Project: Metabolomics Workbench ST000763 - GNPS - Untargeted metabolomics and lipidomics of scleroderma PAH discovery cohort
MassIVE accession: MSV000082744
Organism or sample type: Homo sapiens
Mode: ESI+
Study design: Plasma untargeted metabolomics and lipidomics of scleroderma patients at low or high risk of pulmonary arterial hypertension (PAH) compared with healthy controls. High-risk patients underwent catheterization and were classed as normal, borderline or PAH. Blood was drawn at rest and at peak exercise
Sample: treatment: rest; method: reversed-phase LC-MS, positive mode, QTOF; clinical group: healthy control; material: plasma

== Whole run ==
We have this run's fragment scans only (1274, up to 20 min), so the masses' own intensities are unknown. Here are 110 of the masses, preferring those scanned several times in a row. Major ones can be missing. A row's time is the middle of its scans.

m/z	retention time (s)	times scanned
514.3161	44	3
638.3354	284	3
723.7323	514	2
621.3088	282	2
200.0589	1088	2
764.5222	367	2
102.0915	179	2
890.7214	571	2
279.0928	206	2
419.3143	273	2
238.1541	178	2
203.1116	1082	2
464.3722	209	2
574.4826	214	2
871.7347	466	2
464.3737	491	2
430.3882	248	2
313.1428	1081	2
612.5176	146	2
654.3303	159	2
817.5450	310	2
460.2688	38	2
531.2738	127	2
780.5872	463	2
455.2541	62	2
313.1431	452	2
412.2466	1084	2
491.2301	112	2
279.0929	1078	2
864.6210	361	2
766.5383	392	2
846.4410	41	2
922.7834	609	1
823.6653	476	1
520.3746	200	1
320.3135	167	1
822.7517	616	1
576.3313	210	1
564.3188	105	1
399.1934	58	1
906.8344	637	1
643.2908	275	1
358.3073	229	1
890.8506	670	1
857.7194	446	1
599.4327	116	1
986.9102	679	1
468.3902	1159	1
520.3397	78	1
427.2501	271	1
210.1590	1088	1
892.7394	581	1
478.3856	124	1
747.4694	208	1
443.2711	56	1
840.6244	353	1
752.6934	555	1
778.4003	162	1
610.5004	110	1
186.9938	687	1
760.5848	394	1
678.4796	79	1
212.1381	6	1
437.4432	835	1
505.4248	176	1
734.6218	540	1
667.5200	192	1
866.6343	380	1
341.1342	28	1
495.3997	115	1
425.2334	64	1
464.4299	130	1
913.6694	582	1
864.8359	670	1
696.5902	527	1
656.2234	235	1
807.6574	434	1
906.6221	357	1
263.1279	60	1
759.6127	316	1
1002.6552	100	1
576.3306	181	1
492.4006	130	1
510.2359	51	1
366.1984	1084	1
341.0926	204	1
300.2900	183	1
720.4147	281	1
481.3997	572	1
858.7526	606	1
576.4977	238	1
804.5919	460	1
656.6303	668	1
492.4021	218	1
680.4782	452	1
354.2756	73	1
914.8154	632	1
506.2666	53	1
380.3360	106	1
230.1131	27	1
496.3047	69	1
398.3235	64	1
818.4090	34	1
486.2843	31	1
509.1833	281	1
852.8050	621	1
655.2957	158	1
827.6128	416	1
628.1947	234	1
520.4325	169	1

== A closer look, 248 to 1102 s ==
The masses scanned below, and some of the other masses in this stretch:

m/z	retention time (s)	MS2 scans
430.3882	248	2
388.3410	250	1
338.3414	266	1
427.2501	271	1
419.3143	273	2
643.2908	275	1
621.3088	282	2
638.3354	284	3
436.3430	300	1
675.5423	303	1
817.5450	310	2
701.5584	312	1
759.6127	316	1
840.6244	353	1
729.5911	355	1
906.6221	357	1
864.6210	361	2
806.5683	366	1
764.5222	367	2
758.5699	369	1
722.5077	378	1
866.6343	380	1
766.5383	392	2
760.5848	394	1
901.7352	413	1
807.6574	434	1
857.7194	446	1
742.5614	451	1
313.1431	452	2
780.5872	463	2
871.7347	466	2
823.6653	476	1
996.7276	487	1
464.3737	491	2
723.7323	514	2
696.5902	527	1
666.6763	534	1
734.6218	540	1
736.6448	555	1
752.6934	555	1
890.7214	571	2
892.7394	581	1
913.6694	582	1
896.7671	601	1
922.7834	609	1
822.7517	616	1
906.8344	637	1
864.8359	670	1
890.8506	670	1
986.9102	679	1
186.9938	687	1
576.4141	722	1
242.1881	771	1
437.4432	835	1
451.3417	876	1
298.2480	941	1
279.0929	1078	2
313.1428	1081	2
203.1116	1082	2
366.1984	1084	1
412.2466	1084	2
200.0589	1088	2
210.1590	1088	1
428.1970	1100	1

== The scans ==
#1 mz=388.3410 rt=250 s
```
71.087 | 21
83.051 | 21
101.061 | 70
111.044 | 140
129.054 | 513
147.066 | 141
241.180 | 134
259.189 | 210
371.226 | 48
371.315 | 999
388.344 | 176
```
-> Composition C22H46NO4+; not identified further. (p = 1.00). Likely class: Fatty Acyls.
Assigned peaks: 388.344 precursor; 371.315 C22H43O4+ (loss of NH3); 259.189 C14H27O4+; 147.066 C6H11O4+; 129.054 C6H9O3+; 111.044 C6H7O2+

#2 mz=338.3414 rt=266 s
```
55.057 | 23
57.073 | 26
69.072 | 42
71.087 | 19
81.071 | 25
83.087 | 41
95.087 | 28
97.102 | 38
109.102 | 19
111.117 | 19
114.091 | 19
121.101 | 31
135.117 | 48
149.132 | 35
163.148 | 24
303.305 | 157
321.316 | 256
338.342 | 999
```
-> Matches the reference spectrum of FA 22:1 amide: C22H43NO, ion [M+H]+.
Assigned peaks: 338.342 precursor; 321.316 C22H41O+ (loss of NH3); 303.305 C22H39+ (loss of H2O + NH3); 163.148 C12H19+; 149.132 C11H17+; 135.117 C10H15+; 121.101 C9H13+; 114.091 C6H12NO+; 111.117 C8H15+; 109.102 C8H13+; 97.102 C7H13+; 95.087 C7H11+; 83.087 C6H11+; 71.087 C5H11+

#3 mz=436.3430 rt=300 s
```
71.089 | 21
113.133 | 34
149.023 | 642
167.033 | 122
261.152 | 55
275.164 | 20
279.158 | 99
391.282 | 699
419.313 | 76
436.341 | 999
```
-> Likely formula C26H42O4 ([M+NH4]+, ion C26H46NO4+). (p = 0.94). Likely class: Benzene and substituted derivatives.
Assigned peaks: 436.341 precursor; 419.313 C26H43O4+ (loss of NH3); 391.282 C24H39O4+ (loss of C2H7N); 279.158 C16H23O4+; 167.033 C8H7O4+; 149.023 C8H5O3+; 113.133 C8H17+

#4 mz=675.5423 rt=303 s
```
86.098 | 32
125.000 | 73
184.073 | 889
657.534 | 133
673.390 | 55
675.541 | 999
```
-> Fragments are those of a sphingomyelin. Mass fits SM 32:1;O2, C37H75N2O6P, as [M+H]+.
Assigned peaks: 675.541 precursor; 657.534 C37H74N2O5P+ (loss of H2O); 184.073 C5H15NO4P+; 125.000 C2H6O4P+

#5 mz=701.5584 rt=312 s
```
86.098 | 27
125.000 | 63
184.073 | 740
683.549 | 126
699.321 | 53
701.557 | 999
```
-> sphingomyelin; SM 34:2;O2; C39H77N2O6P; [M+H]+.
Assigned peaks: 701.557 precursor; 683.549 C39H76N2O5P+ (loss of H2O); 184.073 C5H15NO4P+; 125.000 C2H6O4P+

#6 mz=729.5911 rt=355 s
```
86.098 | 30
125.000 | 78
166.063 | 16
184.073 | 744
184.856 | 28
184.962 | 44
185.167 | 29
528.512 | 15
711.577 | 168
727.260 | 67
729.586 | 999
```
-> Level 3: SM 36:2;O2 | C41H81N2O6P | [M+H]+. Only the total of carbons and double bonds is known.
Assigned peaks: 729.586 precursor; 711.577 C41H80N2O5P+ (loss of H2O); 184.073 C5H15NO4P+; 125.000 C2H6O4P+

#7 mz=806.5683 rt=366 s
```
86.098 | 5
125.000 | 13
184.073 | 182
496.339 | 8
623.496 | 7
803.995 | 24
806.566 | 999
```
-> phosphatidylcholine; PC 38:6; C46H80NO8P; [M+H]+.
Assigned peaks: 806.566 precursor; 496.339 C24H51NO7P+; 184.073 C5H15NO4P+; 125.000 C2H6O4P+

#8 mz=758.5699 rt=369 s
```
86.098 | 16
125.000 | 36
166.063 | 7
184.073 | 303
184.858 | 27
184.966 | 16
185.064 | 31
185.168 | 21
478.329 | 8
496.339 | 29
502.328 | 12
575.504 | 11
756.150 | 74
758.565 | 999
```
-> phosphatidylcholine; PC 34:2; C42H80NO8P; [M+H]+. Sum composition; the individual chains are not resolved.
Assigned peaks: 758.565 precursor; 496.339 C24H51NO7P+; 184.073 C5H15NO4P+; 125.000 C2H6O4P+

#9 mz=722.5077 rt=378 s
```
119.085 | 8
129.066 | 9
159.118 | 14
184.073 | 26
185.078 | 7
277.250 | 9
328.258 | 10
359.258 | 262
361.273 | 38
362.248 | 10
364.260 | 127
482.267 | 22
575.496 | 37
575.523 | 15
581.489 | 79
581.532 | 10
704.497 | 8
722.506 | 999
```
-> Level 3: related to PE O-38:6, with -C2H4 (-28.0313 Da). Ion C41H73NO7P+, neutral C41H72NO7P. The link is tentative.
Assigned peaks: 722.506 precursor; 482.267 C25H41NO6P+; 364.260 C18H39NO4P+; 361.273 C23H37O3+; 359.258 C23H35O3+; 184.073 C5H15NO4P+; 159.118 C12H15+; 119.085 C9H11+

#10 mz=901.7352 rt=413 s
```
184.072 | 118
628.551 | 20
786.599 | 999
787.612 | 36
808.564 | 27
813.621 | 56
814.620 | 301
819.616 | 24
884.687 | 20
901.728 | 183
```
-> Tentative composition C51H102N2O8P+.
Assigned peaks: 901.728 precursor; 786.599 C44H85NO8P+

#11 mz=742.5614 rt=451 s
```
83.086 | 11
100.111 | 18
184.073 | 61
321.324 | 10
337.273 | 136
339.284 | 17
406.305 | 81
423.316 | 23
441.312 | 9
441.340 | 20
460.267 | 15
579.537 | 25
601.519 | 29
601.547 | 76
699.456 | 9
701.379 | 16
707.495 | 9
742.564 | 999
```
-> Precursor loses C2H8NO4P to 601.547. By mass alone: 100.111 C6H14N+, 83.086 C6H11+. No confident formula. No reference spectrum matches.

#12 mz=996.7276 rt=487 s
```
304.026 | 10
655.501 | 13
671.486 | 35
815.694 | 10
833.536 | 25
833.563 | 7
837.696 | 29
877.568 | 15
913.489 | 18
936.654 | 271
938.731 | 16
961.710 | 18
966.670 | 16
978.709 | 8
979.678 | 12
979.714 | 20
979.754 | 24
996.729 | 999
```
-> [M+Na]+ of Hex2Cer 42:1;O2, C54H103NO13. Another ion of the same compound would help confirm this. (p = 0.93).
Assigned peaks: 996.729 precursor; 979.714 C54H100NaO13+ (loss of NH3); 655.501 C34H71O11+

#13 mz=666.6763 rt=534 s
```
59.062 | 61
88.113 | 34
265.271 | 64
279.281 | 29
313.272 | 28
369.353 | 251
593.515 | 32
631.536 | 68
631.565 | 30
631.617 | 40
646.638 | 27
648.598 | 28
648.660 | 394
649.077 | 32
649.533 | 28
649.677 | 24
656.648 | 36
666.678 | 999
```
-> Tentative composition C43H88NO3+.

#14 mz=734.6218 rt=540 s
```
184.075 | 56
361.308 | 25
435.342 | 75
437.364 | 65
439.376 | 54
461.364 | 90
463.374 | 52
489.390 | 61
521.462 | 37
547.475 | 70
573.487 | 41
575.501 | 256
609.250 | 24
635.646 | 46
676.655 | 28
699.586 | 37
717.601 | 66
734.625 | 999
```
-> Likely formula C45H80O6 ([M+NH4]+, ion C45H84NO6+). (p = 0.94).
Assigned peaks: 734.625 precursor; 717.601 C45H81O6+ (loss of NH3); 575.501 C37H67O4+; 573.487 C37H65O4+; 547.475 C35H63O4+; 461.364 C29H49O4+; 439.376 C27H51O4+; 437.364 C27H49O4+

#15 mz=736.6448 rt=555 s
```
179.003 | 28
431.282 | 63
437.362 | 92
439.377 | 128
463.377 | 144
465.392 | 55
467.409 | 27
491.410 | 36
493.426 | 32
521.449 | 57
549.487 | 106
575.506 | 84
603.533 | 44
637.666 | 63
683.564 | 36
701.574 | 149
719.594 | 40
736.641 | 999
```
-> Level 3: TG 42:2 | C45H82O6 | [M+NH4]+.
Assigned peaks: 736.641 precursor; 603.533 C39H71O4+; 575.506 C37H67O4+; 549.487 C35H65O4+; 493.426 C31H57O4+; 491.410 C31H55O4+; 467.409 C29H55O4+; 465.392 C29H53O4+; 463.377 C29H51O4+; 439.377 C27H51O4+; 437.362 C27H49O4+

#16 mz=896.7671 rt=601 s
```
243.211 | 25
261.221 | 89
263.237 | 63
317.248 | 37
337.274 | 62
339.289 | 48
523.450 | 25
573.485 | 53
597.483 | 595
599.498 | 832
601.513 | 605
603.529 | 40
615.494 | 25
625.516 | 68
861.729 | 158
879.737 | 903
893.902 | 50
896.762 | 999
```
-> Level 4: C57H102NO6+.
Assigned peaks: 896.762 precursor; 861.729 C57H97O5+ (loss of H2O + NH3); 625.516 C41H69O4+; 573.485 C37H65O4+; 339.289 C21H39O3+; 337.274 C21H37O3+; 317.248 C21H33O2+; 263.237 C18H31O+; 261.221 C18H29O+

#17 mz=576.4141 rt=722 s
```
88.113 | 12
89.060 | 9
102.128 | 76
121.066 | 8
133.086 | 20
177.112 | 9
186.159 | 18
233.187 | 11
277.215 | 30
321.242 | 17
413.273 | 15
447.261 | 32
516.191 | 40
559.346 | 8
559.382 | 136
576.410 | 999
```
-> Composition C30H58NO9+; not identified further. (p = 0.96).
Assigned peaks: 576.410 precursor; 559.382 C30H55O9+ (loss of NH3); 447.261 C22H39O9+; 413.273 C19H41O9+; 277.215 C18H29O2+; 177.112 C8H17O4+; 133.086 C6H13O3+; 121.066 C8H9O+; 89.060 C4H9O2+

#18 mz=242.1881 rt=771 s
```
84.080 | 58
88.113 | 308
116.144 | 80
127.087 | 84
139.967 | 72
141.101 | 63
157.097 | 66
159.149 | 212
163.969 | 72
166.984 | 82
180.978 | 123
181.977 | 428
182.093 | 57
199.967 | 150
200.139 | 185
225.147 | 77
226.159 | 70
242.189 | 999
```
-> By mass alone: 116.144 C7H18N+, 88.113 C5H14N+, 84.080 C5H10N+. No confident formula. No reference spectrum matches.

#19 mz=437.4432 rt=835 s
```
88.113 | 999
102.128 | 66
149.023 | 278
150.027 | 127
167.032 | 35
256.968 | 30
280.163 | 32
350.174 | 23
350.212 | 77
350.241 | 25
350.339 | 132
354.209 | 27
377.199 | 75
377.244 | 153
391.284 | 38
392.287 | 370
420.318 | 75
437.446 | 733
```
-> By mass alone: 102.128 C6H16N+, 88.113 C5H14N+. No confident formula. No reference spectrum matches.

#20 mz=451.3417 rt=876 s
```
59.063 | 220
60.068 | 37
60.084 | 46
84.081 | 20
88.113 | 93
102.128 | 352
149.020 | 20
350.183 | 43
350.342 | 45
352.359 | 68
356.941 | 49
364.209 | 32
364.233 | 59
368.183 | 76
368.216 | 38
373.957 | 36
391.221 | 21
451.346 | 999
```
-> By mass alone: 102.128 C6H16N+, 88.113 C5H14N+, 84.081 C5H10N+. No confident formula. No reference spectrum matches.

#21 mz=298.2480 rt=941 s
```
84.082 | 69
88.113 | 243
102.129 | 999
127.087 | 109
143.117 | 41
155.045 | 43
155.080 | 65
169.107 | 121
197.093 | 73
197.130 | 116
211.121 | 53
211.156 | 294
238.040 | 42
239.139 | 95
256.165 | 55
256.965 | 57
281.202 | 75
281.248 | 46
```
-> By mass alone: 102.129 C6H16N+, 88.113 C5H14N+, 84.082 C5H10N+. Formula candidates: C16H32N3O2+ 0.33. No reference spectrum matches.

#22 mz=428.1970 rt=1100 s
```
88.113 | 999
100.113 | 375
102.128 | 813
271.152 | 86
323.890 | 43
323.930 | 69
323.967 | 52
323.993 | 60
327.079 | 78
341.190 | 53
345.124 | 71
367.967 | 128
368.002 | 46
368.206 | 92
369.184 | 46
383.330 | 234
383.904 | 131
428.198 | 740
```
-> By mass alone: 102.128 C6H16N+, 100.113 C6H14N+, 88.113 C5H14N+. Formula candidates: C26H26N3O3+ 0.12. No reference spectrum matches.

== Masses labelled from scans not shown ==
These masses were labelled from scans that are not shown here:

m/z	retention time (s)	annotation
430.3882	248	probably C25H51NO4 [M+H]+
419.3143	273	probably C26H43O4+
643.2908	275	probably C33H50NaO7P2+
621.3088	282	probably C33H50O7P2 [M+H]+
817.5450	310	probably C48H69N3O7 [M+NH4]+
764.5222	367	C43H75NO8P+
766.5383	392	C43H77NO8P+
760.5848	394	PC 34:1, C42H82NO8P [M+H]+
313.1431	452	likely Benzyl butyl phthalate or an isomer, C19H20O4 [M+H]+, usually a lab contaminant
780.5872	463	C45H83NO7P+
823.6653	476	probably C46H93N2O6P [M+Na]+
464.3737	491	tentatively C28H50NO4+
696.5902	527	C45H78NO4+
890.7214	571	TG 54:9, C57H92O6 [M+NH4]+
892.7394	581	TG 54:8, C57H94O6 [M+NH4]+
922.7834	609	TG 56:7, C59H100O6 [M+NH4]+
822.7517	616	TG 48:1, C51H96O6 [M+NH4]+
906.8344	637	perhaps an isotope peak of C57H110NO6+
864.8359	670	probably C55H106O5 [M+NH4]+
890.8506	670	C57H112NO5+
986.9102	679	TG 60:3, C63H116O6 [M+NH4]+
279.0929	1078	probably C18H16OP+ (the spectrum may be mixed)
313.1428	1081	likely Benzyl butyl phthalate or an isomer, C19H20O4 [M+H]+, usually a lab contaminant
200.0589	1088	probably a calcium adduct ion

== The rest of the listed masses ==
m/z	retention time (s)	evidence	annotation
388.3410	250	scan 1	C22H46NO4+
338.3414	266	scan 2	putatively FA 22:1 amide, C22H43NO [M+H]+, usually a lab contaminant
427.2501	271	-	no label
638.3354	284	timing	probably [M+NH4]+ of the molecule that gives 621.3088 (C33H50O7P2)
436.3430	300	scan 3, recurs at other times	probably C26H42O4 [M+NH4]+ (perhaps background, or a peak's tail)
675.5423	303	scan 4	SM 32:1;O2, C37H75N2O6P [M+H]+
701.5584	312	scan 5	SM 34:2;O2, C39H77N2O6P [M+H]+
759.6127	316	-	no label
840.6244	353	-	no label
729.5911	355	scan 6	SM 36:2;O2, C41H81N2O6P [M+H]+
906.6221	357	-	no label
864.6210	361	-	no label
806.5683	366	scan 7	PC 38:6, C46H80NO8P [M+H]+
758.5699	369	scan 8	PC 34:2, C42H80NO8P [M+H]+
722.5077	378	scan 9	C41H73NO7P+
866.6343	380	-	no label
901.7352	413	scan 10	tentatively C51H102N2O8P+
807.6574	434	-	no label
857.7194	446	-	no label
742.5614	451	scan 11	no label
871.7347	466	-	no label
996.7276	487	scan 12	likely Hex2Cer 42:1;O2, C54H103NO13 [M+Na]+
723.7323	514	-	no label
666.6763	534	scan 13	tentatively C43H88NO3+
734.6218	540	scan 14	probably C45H80O6 [M+NH4]+
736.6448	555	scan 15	TG 42:2, C45H82O6 [M+NH4]+
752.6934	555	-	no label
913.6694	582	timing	probably [M+K]+ of the molecule that gives 892.7394 (TG 54:8)
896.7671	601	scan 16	C57H102NO6+
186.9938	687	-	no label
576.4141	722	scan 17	C30H58NO9+
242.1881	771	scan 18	no label
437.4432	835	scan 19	no label
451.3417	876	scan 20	no label
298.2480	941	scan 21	no label
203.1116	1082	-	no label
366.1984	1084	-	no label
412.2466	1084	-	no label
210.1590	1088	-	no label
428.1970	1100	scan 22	no label

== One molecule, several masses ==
- At 282 s, 2 masses probably come from one molecule, C33H50O7P2: 621.3088 [M+H]+ and 638.3354 [M+NH4]+.
- At 581 s, 2 masses probably come from one molecule, TG 54:8 (C57H94O6): 892.7394 [M+NH4]+ and 913.6694 [M+K]+.